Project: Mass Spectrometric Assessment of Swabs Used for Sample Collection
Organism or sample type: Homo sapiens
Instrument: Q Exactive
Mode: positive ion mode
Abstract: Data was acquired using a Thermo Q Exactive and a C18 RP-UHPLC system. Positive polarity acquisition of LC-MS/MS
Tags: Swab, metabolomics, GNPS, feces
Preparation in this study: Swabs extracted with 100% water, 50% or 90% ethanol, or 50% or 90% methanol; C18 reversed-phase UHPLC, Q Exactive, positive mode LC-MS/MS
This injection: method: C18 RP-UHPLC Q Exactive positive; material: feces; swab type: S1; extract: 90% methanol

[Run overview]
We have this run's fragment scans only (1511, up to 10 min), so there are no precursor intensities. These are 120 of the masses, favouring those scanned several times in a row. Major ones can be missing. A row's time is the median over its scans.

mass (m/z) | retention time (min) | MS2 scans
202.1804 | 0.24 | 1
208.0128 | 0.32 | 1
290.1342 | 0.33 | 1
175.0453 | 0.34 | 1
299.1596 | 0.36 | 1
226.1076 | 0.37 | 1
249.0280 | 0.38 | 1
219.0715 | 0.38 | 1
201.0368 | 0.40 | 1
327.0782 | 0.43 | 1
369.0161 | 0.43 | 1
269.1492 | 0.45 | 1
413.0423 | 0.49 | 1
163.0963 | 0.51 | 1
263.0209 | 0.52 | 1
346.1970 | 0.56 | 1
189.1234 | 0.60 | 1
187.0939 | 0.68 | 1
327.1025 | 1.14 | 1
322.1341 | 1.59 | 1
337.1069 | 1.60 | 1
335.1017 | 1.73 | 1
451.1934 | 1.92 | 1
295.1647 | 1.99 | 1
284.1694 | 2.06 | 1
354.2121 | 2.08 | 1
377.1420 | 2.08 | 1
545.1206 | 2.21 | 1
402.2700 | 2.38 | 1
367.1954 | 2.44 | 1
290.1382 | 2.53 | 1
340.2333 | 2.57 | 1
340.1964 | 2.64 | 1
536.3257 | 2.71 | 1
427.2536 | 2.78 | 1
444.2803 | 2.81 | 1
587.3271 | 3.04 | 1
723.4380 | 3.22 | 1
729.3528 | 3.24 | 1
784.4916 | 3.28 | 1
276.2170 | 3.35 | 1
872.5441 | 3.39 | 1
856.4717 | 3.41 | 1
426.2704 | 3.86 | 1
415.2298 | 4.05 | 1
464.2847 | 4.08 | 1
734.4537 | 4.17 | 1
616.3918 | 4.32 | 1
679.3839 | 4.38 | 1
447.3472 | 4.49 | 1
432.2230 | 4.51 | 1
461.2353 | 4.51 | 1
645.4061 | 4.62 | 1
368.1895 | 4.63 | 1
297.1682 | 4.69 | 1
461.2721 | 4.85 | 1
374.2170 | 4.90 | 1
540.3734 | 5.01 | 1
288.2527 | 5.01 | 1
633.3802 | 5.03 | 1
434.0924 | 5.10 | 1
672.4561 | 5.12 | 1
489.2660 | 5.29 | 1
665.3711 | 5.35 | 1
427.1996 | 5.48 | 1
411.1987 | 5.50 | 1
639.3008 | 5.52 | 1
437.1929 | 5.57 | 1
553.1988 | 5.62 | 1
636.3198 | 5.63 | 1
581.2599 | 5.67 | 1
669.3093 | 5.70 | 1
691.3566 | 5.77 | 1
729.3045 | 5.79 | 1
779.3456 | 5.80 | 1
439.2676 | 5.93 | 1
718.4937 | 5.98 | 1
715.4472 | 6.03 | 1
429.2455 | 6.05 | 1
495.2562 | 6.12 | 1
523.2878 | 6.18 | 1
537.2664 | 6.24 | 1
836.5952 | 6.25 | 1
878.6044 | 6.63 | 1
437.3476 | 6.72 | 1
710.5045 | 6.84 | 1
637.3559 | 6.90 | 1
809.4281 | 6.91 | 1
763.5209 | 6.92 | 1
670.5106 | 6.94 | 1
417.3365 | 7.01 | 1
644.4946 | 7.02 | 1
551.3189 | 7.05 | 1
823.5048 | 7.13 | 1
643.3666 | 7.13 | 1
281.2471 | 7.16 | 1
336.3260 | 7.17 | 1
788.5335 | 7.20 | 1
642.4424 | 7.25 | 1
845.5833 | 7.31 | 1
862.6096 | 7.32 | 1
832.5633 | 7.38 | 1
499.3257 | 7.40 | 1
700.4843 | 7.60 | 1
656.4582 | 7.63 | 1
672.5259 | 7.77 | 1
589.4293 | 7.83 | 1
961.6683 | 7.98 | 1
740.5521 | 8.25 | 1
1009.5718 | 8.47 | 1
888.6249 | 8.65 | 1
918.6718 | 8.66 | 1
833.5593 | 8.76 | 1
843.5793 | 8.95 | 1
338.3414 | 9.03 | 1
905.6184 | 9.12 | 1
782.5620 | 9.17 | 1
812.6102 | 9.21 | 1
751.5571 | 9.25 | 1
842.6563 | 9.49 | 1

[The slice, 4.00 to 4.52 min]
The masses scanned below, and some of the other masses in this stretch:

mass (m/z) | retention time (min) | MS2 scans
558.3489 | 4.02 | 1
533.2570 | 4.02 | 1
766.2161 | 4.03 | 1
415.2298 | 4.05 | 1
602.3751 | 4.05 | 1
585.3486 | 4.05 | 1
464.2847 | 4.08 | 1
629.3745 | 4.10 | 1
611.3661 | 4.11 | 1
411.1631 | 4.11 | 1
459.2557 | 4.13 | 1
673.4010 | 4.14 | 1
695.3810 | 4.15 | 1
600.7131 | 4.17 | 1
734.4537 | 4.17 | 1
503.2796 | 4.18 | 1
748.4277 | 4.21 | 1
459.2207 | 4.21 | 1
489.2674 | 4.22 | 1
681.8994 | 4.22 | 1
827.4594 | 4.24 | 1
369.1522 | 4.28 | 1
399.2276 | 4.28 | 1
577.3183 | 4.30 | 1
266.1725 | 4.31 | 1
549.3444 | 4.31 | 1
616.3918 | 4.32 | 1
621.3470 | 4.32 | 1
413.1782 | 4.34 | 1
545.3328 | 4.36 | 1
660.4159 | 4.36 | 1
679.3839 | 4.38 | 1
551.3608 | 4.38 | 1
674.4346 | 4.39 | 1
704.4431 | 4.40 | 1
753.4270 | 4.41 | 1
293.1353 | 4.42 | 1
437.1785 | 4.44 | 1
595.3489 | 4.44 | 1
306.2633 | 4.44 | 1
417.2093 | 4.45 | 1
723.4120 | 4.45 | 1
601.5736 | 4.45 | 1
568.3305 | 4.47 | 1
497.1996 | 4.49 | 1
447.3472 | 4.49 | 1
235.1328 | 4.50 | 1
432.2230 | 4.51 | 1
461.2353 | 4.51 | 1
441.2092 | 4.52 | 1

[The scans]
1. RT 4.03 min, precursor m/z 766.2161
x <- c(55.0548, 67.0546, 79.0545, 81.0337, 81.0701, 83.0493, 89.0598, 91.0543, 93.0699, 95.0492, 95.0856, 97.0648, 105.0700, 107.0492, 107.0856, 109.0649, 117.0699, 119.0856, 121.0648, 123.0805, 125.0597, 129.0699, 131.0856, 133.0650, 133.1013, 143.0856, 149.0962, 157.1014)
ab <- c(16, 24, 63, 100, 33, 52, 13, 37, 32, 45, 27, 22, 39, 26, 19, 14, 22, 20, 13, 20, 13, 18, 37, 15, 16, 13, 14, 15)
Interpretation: Small ions: 157.1014 C12H13+, 149.0962 C10H13O+, 143.0856 C11H11+, 131.0856 C10H11+, 129.0699 C10H9+, 125.0597 C7H9O2+, 123.0805 C8H11O+, 121.0648 C8H9O+, 119.0856 C9H11+, 117.0699 C9H9+, 109.0649 C7H9O+, 107.0856 C8H11+, 107.0492 C7H7O+, 105.0700 C8H9+, 97.0648 C6H9O+, 95.0856 C7H11+, 95.0492 C6H7O+, 93.0699 C7H9+, 91.0543 C7H7+, 89.0598 C4H9O2+, 83.0493 C5H7O+, 81.0701 C6H9+, 81.0337 C5H5O+, 79.0545 C6H7+, 67.0546 C5H7+, 55.0548 C4H7+. Commonly read as 91.0543 (benzyl or tropylium), though other structures fit.

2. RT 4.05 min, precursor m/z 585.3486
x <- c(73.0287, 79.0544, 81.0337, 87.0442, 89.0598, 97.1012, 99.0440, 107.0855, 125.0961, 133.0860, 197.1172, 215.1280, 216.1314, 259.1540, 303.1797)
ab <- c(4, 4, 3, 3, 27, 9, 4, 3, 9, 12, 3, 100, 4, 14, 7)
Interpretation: Ion formula C27H53O13+; adduct and structure open. Estimated probability 0.94.
Annotated peaks: 89.0598 C4H9O2+; 97.1012 C7H13+; 99.0440 C5H7O2+; 125.0961 C8H13O+; 215.1280 C11H19O4+; 259.1540 C13H23O5+; 303.1797 C15H27O6+

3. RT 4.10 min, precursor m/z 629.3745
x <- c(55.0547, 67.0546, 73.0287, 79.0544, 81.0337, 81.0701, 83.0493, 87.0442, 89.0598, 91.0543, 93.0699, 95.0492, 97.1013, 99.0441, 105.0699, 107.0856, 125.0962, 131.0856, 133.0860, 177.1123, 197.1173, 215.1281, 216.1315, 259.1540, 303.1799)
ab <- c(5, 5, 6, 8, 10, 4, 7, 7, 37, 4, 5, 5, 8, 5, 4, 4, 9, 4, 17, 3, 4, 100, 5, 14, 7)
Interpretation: Ion formula C29H57O14+; adduct and structure open. Estimated probability 0.95.
Annotated peaks: 55.0547 C4H7+; 67.0546 C5H7+; 73.0287 C3H5O2+; 79.0544 C6H7+; 81.0337 C5H5O+; 81.0701 C6H9+; 83.0493 C5H7O+; 87.0442 C4H7O2+; 89.0598 C4H9O2+; 91.0543 C7H7+; 93.0699 C7H9+; 95.0492 C6H7O+; 97.1013 C7H13+; 99.0441 C5H7O2+; 105.0699 C8H9+; 107.0856 C8H11+; 125.0962 C8H13O+; 215.1281 C11H19O4+; 259.1540 C13H23O5+; 303.1799 C15H27O6+

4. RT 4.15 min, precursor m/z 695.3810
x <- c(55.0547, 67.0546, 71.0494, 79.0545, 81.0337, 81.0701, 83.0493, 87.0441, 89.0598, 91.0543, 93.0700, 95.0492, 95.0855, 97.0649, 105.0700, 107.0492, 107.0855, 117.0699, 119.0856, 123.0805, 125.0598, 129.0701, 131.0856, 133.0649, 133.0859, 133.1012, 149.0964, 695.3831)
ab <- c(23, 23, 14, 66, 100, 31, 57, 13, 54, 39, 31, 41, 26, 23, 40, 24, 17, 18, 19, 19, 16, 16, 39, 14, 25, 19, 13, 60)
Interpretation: Ion C31H60NaO15+, likely [M+Na]+ of C31H60O15; structure open. Another ion of the same compound would help confirm this. Estimated probability 0.92.
Annotated peaks: 55.0547 C4H7+; 67.0546 C5H7+; 71.0494 C4H7O+; 79.0545 C6H7+; 81.0337 C5H5O+; 81.0701 C6H9+; 83.0493 C5H7O+; 87.0441 C4H7O2+; 89.0598 C4H9O2+; 91.0543 C7H7+; 93.0700 C7H9+; 95.0492 C6H7O+; 95.0855 C7H11+; 97.0649 C6H9O+; 105.0700 C8H9+; 107.0492 C7H7O+; 107.0855 C8H11+; 117.0699 C9H9+; 119.0856 C9H11+; 123.0805 C8H11O+; 125.0598 C7H9O2+; 129.0701 C10H9+; 131.0856 C10H11+; 133.0649 C9H9O+; 149.0964 C10H13O+; 695.3831 C31H60NaO15+ precursor

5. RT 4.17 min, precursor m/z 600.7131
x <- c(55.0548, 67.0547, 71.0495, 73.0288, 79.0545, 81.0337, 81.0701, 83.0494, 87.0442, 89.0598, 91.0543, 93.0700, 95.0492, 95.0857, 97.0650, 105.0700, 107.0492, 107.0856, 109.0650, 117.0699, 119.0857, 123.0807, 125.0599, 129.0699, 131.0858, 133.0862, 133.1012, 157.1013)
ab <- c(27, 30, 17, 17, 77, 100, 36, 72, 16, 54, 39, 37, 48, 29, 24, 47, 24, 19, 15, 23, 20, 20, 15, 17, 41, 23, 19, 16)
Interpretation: Small ions: 157.1013 C12H13+, 131.0858 C10H11+, 129.0699 C10H9+, 125.0599 C7H9O2+, 123.0807 C8H11O+, 119.0857 C9H11+, 117.0699 C9H9+, 109.0650 C7H9O+, 107.0856 C8H11+, 107.0492 C7H7O+, 105.0700 C8H9+, 97.0650 C6H9O+, 95.0857 C7H11+, 95.0492 C6H7O+, 93.0700 C7H9+, 91.0543 C7H7+, 89.0598 C4H9O2+, 87.0442 C4H7O2+, 83.0494 C5H7O+, 81.0701 C6H9+, 81.0337 C5H5O+, 79.0545 C6H7+, 73.0288 C3H5O2+, 71.0495 C4H7O+, 67.0547 C5H7+, 55.0548 C4H7+. Commonly read as 91.0543 (benzyl or tropylium), 89.0598 (polyethylene glycol unit), though other structures fit.

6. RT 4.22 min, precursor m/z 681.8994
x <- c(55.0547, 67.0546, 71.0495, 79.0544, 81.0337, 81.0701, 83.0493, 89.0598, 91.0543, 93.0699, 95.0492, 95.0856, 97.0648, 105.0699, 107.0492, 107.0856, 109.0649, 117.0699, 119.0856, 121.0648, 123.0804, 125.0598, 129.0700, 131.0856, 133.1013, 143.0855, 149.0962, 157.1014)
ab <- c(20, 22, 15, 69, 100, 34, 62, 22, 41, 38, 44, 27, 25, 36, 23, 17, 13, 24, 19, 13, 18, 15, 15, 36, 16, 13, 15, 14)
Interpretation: Small ions: 157.1014 C12H13+, 149.0962 C10H13O+, 143.0855 C11H11+, 131.0856 C10H11+, 129.0700 C10H9+, 125.0598 C7H9O2+, 123.0804 C8H11O+, 121.0648 C8H9O+, 119.0856 C9H11+, 117.0699 C9H9+, 109.0649 C7H9O+, 107.0856 C8H11+, 107.0492 C7H7O+, 105.0699 C8H9+, 97.0648 C6H9O+, 95.0856 C7H11+, 95.0492 C6H7O+, 93.0699 C7H9+, 91.0543 C7H7+, 89.0598 C4H9O2+, 83.0493 C5H7O+, 81.0701 C6H9+, 81.0337 C5H5O+, 79.0544 C6H7+, 71.0495 C4H7O+, 67.0546 C5H7+, 55.0547 C4H7+. Commonly read as 91.0543 (benzyl or tropylium), 89.0598 (polyethylene glycol unit), though other structures fit.

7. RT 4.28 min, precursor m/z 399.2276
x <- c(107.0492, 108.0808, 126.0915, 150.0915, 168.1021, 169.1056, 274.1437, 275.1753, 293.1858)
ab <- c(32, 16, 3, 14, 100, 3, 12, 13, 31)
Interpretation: Ion C23H31N2O4+, likely [M+H]+ of C23H30N2O4; structure open. Estimated probability 0.85.
Annotated peaks: 107.0492 C7H7O+; 108.0808 C7H10N+; 150.0915 C9H12NO+; 168.1021 C9H14NO2+; 274.1437 C16H20NO3+ (loss of C7H11NO); 275.1753 C16H23N2O2+ (loss of C7H8O2); 293.1858 C16H25N2O3+ (loss of C7H6O)

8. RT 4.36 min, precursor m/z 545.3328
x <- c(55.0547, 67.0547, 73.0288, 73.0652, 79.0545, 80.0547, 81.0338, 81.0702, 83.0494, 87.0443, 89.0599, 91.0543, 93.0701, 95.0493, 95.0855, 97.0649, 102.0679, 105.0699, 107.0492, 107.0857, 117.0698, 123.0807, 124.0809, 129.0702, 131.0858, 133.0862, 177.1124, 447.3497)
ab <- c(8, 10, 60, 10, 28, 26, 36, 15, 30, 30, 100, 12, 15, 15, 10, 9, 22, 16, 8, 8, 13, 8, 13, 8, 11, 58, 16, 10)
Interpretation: Tentative formulas, best first: C28H49O10+, score 0.42; C29H45N4O6+, score 0.10. Small ions: 131.0858 C10H11+, 129.0702 C10H9+, 123.0807 C8H11O+, 117.0698 C9H9+, 107.0857 C8H11+, 107.0492 C7H7O+, 105.0699 C8H9+, 97.0649 C6H9O+, 95.0855 C7H11+, 95.0493 C6H7O+, 93.0701 C7H9+, 91.0543 C7H7+, 89.0599 C4H9O2+, 87.0443 C4H7O2+, 83.0494 C5H7O+, 81.0702 C6H9+, 81.0338 C5H5O+, 79.0545 C6H7+, 73.0652 C4H9O+, 73.0288 C3H5O2+, 67.0547 C5H7+, 55.0547 C4H7+. Commonly read as 89.0599 (polyethylene glycol unit), though other structures fit.

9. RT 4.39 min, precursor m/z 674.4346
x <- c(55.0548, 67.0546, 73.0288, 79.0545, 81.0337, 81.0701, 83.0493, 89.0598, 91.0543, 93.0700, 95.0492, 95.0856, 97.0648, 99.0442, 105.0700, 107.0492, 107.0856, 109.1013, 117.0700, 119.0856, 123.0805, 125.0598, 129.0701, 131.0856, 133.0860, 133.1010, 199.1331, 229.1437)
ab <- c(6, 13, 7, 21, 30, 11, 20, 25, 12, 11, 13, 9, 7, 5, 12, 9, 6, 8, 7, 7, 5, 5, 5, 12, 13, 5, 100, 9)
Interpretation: Tentative formulas, best first: C35H61N3NaO8+, score 0.15; C33H66NNaO9P+, score 0.08. Small ions: 131.0856 C10H11+, 129.0701 C10H9+, 123.0805 C8H11O+, 119.0856 C9H11+, 117.0700 C9H9+, 109.1013 C8H13+, 107.0856 C8H11+, 107.0492 C7H7O+, 105.0700 C8H9+, 97.0648 C6H9O+, 95.0856 C7H11+, 95.0492 C6H7O+, 93.0700 C7H9+, 91.0543 C7H7+, 89.0598 C4H9O2+, 83.0493 C5H7O+, 81.0701 C6H9+, 81.0337 C5H5O+, 79.0545 C6H7+, 73.0288 C3H5O2+, 67.0546 C5H7+, 55.0548 C4H7+. Commonly read as 89.0598 (polyethylene glycol unit), though other structures fit.

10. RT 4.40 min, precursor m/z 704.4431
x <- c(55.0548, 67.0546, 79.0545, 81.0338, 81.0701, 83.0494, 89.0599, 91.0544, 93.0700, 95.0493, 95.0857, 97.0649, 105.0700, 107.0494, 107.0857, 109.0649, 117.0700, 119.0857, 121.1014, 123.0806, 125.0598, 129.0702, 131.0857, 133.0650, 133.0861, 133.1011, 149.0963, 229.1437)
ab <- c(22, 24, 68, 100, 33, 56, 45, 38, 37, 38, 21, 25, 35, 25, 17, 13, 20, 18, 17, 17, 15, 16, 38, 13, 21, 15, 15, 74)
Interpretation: Ion C32H66NO15+, likely [M+NH4]+ of C32H62O15; structure open. Another ion of the same compound would help confirm this. Estimated probability 0.70.
Annotated peaks: 55.0548 C4H7+; 67.0546 C5H7+; 79.0545 C6H7+; 81.0338 C5H5O+; 81.0701 C6H9+; 83.0494 C5H7O+; 89.0599 C4H9O2+; 91.0544 C7H7+; 93.0700 C7H9+; 95.0493 C6H7O+; 95.0857 C7H11+; 97.0649 C6H9O+; 105.0700 C8H9+; 107.0494 C7H7O+; 107.0857 C8H11+; 109.0649 C7H9O+; 117.0700 C9H9+; 119.0857 C9H11+; 121.1014 C9H13+; 123.0806 C8H11O+; 125.0598 C7H9O2+; 129.0702 C10H9+; 131.0857 C10H11+; 133.0650 C9H9O+; 149.0963 C10H13O+; 229.1437 C12H21O4+

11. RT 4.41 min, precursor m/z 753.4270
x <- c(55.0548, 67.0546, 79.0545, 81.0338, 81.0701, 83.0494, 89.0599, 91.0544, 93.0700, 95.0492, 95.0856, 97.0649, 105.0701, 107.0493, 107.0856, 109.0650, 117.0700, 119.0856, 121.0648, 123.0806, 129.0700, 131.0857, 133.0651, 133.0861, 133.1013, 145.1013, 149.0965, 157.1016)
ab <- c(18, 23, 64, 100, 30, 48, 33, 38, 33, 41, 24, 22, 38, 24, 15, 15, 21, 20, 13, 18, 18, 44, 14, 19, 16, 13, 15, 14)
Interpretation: Tentative formulas, best first: C36H65O16+, score 0.74. The first would be C36H64O16 as [M+H]+. If C36H65O16+: assigned product ions: 157.1016 C12H13+, 149.0965 C10H13O+, 145.1013 C11H13+, 133.0651 C9H9O+, 131.0857 C10H11+, 129.0700 C10H9+, 123.0806 C8H11O+, 121.0648 C8H9O+, 119.0856 C9H11+, 117.0700 C9H9+, 109.0650 C7H9O+, 107.0856 C8H11+, 107.0493 C7H7O+, 105.0701 C8H9+, 97.0649 C6H9O+, 95.0856 C7H11+, 95.0492 C6H7O+, 93.0700 C7H9+, 91.0544 C7H7+, 89.0599 C4H9O2+, 83.0494 C5H7O+, 81.0701 C6H9+, 81.0338 C5H5O+, 79.0545 C6H7+, 67.0546 C5H7+, 55.0548 C4H7+.

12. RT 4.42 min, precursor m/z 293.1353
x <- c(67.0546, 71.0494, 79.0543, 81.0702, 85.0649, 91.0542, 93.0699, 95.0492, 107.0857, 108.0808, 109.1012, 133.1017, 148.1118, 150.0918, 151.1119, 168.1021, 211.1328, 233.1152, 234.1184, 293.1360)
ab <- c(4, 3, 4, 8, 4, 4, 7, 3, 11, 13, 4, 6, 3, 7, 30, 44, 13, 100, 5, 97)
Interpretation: Best ion formula, uncertain: C14H22NaO5+. Estimated probability 0.69.
Annotated peaks: 67.0546 C5H7+; 79.0543 C6H7+; 81.0702 C6H9+; 93.0699 C7H9+; 107.0857 C8H11+ (loss of C6H11NaO5); 151.1119 C10H15O+ (loss of C4H7NaO4); 211.1328 C12H19O3+ (loss of C2H3NaO2); 233.1152 C12H18NaO3+ (loss of C2H4O2); 293.1360 C14H22NaO5+ precursor

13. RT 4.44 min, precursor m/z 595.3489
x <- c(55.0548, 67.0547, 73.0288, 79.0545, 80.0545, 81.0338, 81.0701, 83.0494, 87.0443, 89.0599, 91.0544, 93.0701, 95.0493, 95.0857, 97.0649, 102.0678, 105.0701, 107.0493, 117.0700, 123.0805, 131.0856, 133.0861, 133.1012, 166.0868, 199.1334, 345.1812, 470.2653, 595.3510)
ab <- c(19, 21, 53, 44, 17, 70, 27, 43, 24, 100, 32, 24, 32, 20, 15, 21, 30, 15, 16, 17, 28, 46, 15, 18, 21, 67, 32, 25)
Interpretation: Best ion formula, uncertain: C32H51O10+. Another ion of the same compound would help confirm this. Estimated probability 0.50.
Annotated peaks: 55.0548 C4H7+; 67.0547 C5H7+; 73.0288 C3H5O2+; 79.0545 C6H7+; 81.0338 C5H5O+; 81.0701 C6H9+; 83.0494 C5H7O+; 87.0443 C4H7O2+; 89.0599 C4H9O2+; 91.0544 C7H7+; 93.0701 C7H9+; 95.0493 C6H7O+; 95.0857 C7H11+; 97.0649 C6H9O+; 105.0701 C8H9+; 107.0493 C7H7O+; 117.0700 C9H9+; 123.0805 C8H11O+; 131.0856 C10H11+; 199.1334 C11H19O3+; 595.3510 C32H51O10+ precursor

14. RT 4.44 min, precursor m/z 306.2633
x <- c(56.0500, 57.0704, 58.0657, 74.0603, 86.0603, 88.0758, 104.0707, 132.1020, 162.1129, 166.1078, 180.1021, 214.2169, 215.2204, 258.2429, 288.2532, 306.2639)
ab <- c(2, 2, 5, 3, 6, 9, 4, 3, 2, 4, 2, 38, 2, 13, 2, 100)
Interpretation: Best ion formula, uncertain: C16H36NO4+. Estimated probability 0.89.
Annotated peaks: 56.0500 C3H6N+; 57.0704 C4H9+; 58.0657 C3H8N+; 74.0603 C3H8NO+; 86.0603 C4H8NO+; 88.0758 C4H10NO+; 104.0707 C4H10NO2+; 132.1020 C6H14NO2+ (loss of C10H22O2); 162.1129 C7H16NO3+ (loss of C9H20O); 166.1078 C6H16NO4+ (loss of C10H20); 214.2169 C13H28NO+ (loss of C3H8O3); 258.2429 C15H32NO2+ (loss of CH4O2); 288.2532 C16H34NO3+ (loss of H2O); 306.2639 C16H36NO4+ precursor

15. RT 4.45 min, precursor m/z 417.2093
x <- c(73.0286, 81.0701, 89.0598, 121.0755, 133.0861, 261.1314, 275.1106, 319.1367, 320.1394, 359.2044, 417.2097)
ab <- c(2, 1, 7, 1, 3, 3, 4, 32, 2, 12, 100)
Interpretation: Ion C18H34NaO9+, likely [M+Na]+ of C18H34O9; structure open. Estimated probability 0.77.
Possible structures for C18H34O9 [M+Na]+ (probability): 0.10 CCCCCC(=O)OCCOCCOCCOCCOCCOCC(=O)O; 0.90 not listed
Annotated peaks: 73.0286 C3H5O2+; 89.0598 C4H9O2+; 261.1314 C10H22NaO6+ (loss of C8H12O3); 275.1106 C10H20NaO7+ (loss of C8H14O2); 319.1367 C12H24NaO8+ (loss of C6H10O); 359.2044 C16H32NaO7+ (loss of C2H2O2); 417.2097 C18H34NaO9+ precursor

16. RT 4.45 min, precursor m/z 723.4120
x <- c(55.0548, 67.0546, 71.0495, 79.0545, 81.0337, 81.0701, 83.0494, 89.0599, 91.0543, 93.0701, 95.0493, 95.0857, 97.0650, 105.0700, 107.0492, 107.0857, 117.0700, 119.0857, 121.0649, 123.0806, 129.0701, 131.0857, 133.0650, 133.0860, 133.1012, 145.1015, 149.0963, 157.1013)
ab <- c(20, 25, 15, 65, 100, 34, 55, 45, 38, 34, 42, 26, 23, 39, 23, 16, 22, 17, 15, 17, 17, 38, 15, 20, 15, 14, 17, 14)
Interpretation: Tentative formulas, best first: C42H59O10+, score 0.14. Small ions: 157.1013 C12H13+, 149.0963 C10H13O+, 145.1015 C11H13+, 131.0857 C10H11+, 129.0701 C10H9+, 123.0806 C8H11O+, 121.0649 C8H9O+, 119.0857 C9H11+, 117.0700 C9H9+, 107.0857 C8H11+, 107.0492 C7H7O+, 105.0700 C8H9+, 97.0650 C6H9O+, 95.0857 C7H11+, 95.0493 C6H7O+, 93.0701 C7H9+, 91.0543 C7H7+, 89.0599 C4H9O2+, 83.0494 C5H7O+, 81.0701 C6H9+, 81.0337 C5H5O+, 79.0545 C6H7+, 71.0495 C4H7O+, 67.0546 C5H7+, 55.0548 C4H7+. Commonly read as 91.0543 (benzyl or tropylium), 89.0599 (polyethylene glycol unit), though other structures fit.

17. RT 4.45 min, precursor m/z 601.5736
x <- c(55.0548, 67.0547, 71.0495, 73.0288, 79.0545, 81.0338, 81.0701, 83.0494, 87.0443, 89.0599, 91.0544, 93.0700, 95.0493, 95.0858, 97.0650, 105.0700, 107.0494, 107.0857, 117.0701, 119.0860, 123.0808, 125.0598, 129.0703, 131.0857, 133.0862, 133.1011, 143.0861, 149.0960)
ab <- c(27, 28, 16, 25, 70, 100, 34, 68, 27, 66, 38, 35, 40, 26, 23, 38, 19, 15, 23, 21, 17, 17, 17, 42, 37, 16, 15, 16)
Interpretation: Small ions: 149.0960 C10H13O+, 143.0861 C11H11+, 131.0857 C10H11+, 129.0703 C10H9+, 125.0598 C7H9O2+, 123.0808 C8H11O+, 119.0860 C9H11+, 117.0701 C9H9+, 107.0857 C8H11+, 107.0494 C7H7O+, 105.0700 C8H9+, 97.0650 C6H9O+, 95.0858 C7H11+, 95.0493 C6H7O+, 93.0700 C7H9+, 91.0544 C7H7+, 89.0599 C4H9O2+, 87.0443 C4H7O2+, 83.0494 C5H7O+, 81.0701 C6H9+, 81.0338 C5H5O+, 79.0545 C6H7+, 73.0288 C3H5O2+, 71.0495 C4H7O+, 67.0547 C5H7+, 55.0548 C4H7+. Commonly read as 91.0544 (benzyl or tropylium), 89.0599 (polyethylene glycol unit), though other structures fit.

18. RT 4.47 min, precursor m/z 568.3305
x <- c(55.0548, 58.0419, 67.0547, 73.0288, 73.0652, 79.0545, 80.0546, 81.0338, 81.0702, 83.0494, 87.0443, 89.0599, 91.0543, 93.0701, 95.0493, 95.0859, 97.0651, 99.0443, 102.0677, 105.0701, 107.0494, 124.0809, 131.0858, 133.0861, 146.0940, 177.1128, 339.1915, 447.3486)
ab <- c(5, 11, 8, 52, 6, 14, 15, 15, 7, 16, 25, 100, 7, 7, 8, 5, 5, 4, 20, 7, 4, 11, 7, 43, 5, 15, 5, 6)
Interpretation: Tentative formulas, best first: C26H50NO12+, score 0.27; C30H50NO7S+, score 0.14. Small ions: 131.0858 C10H11+, 105.0701 C8H9+, 95.0859 C7H11+, 95.0493 C6H7O+, 93.0701 C7H9+, 91.0543 C7H7+, 89.0599 C4H9O2+, 87.0443 C4H7O2+, 83.0494 C5H7O+, 81.0702 C6H9+, 81.0338 C5H5O+, 79.0545 C6H7+, 73.0652 C4H9O+, 73.0288 C3H5O2+, 67.0547 C5H7+. Commonly read as 89.0599 (polyethylene glycol unit), though other structures fit.

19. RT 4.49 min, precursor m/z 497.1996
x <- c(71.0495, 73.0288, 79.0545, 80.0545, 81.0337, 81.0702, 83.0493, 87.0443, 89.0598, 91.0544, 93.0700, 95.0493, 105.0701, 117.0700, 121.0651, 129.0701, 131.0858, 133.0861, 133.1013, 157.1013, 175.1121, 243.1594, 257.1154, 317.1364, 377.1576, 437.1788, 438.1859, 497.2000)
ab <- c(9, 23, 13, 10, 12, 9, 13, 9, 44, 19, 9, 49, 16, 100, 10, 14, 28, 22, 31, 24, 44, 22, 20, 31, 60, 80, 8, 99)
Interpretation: Ion C22H34NaO11+, likely [M+Na]+ of C22H34O11; structure open. Estimated probability 0.79.
Annotated peaks: 71.0495 C4H7O+; 73.0288 C3H5O2+; 79.0545 C6H7+; 81.0337 C5H5O+; 81.0702 C6H9+; 83.0493 C5H7O+; 87.0443 C4H7O2+; 89.0598 C4H9O2+; 91.0544 C7H7+; 93.0700 C7H9+; 95.0493 C6H7O+; 105.0701 C8H9+; 117.0700 C9H9+; 121.0651 C8H9O+; 129.0701 C10H9+; 131.0858 C10H11+; 157.1013 C12H13+; 175.1121 C12H15O+; 243.1594 C13H23O4+; 257.1154 C14H18NaO3+; 317.1364 C16H22NaO5+ (loss of C6H12O6); 377.1576 C18H26NaO7+ (loss of C4H8O4); 437.1788 C20H30NaO9+ (loss of C2H4O2); 497.2000 C22H34NaO11+ precursor

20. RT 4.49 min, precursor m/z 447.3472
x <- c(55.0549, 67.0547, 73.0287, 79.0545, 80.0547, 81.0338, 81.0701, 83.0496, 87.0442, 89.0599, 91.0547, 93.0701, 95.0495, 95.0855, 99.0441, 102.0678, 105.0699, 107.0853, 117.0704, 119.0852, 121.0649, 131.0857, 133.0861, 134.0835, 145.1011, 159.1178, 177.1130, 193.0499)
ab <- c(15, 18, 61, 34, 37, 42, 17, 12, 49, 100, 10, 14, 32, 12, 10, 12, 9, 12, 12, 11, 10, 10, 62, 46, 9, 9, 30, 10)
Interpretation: Small ions: 145.1011 C11H13+, 131.0857 C10H11+, 121.0649 C8H9O+, 119.0852 C9H11+, 117.0704 C9H9+, 107.0853 C8H11+, 105.0699 C8H9+, 99.0441 C5H7O2+, 95.0855 C7H11+, 95.0495 C6H7O+, 93.0701 C7H9+, 91.0547 C7H7+, 89.0599 C4H9O2+, 87.0442 C4H7O2+, 83.0496 C5H7O+, 81.0701 C6H9+, 81.0338 C5H5O+, 79.0545 C6H7+, 73.0287 C3H5O2+, 67.0547 C5H7+, 55.0549 C4H7+. Commonly read as 89.0599 (polyethylene glycol unit), though other structures fit.

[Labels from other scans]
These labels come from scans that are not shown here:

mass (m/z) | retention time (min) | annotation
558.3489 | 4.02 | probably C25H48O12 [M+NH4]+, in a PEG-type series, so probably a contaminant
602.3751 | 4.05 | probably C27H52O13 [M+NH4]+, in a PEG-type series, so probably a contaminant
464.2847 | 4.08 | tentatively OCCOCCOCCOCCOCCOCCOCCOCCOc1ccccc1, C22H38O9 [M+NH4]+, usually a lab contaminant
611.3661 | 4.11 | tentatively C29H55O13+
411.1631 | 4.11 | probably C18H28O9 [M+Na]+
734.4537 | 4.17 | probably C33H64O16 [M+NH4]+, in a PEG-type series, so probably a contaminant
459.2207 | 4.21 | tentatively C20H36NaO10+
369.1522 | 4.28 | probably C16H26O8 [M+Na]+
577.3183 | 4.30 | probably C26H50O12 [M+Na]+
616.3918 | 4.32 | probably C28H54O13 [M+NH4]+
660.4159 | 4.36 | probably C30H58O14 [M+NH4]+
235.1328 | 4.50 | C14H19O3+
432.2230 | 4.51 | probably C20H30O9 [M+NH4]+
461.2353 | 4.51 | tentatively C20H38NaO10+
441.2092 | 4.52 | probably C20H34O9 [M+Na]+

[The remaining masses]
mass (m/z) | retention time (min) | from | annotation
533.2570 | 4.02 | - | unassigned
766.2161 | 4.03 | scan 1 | unassigned
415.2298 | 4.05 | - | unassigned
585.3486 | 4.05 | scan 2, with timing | probably [M+H]+ of the molecule that gives 602.3751 (C27H52O13), in a PEG-type series, so probably a contaminant
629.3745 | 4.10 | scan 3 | C29H57O14+, in a PEG-type series, so probably a contaminant
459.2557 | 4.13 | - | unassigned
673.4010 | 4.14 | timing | probably [M+H]+ of the molecule that gives 695.3810 (C31H60O15)
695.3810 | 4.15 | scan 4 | probably C31H60O15 [M+Na]+
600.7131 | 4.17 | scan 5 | unassigned
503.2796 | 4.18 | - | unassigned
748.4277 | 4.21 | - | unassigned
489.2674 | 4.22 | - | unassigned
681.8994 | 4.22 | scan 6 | unassigned
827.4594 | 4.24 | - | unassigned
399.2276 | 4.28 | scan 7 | probably C23H30N2O4 [M+H]+
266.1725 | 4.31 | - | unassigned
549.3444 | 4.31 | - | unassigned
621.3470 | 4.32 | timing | probably [M+Na]+ of the molecule that gives 616.3918 (C28H54O13)
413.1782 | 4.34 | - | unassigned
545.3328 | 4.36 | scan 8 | unassigned
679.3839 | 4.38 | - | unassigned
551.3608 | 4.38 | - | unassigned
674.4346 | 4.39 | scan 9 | unassigned
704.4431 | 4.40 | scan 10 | probably C32H62O15 [M+NH4]+
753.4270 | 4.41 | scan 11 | unassigned
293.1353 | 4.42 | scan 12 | tentatively C14H22NaO5+
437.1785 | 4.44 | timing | probably [M+Na]+ of the molecule that gives 432.2230 (C20H30O9)
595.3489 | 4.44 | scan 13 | tentatively C32H51O10+
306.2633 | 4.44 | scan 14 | tentatively C16H36NO4+
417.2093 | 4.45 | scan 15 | probably C18H34O9 [M+Na]+
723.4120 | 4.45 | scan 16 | unassigned
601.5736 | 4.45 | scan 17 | unassigned
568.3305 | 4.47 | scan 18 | unassigned
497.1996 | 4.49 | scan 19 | probably C22H34O11 [M+Na]+
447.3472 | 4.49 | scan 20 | unassigned

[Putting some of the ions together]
- At 4.05 min, 2 masses probably come from one molecule, C27H52O13, in a PEG-type series, so probably a contaminant: 602.3751 [M+NH4]+ and 585.3486 [M+H]+.
- At 4.15 min, 2 masses probably come from one molecule, C31H60O15: 695.3810 [M+Na]+ and 673.4010 [M+H]+.
- At 4.32 min, 2 masses probably come from one molecule, C28H54O13: 616.3918 [M+NH4]+ and 621.3470 [M+Na]+.
- At 4.51 min, 2 masses probably come from one molecule, C20H30O9: 432.2230 [M+NH4]+ and 437.1785 [M+Na]+.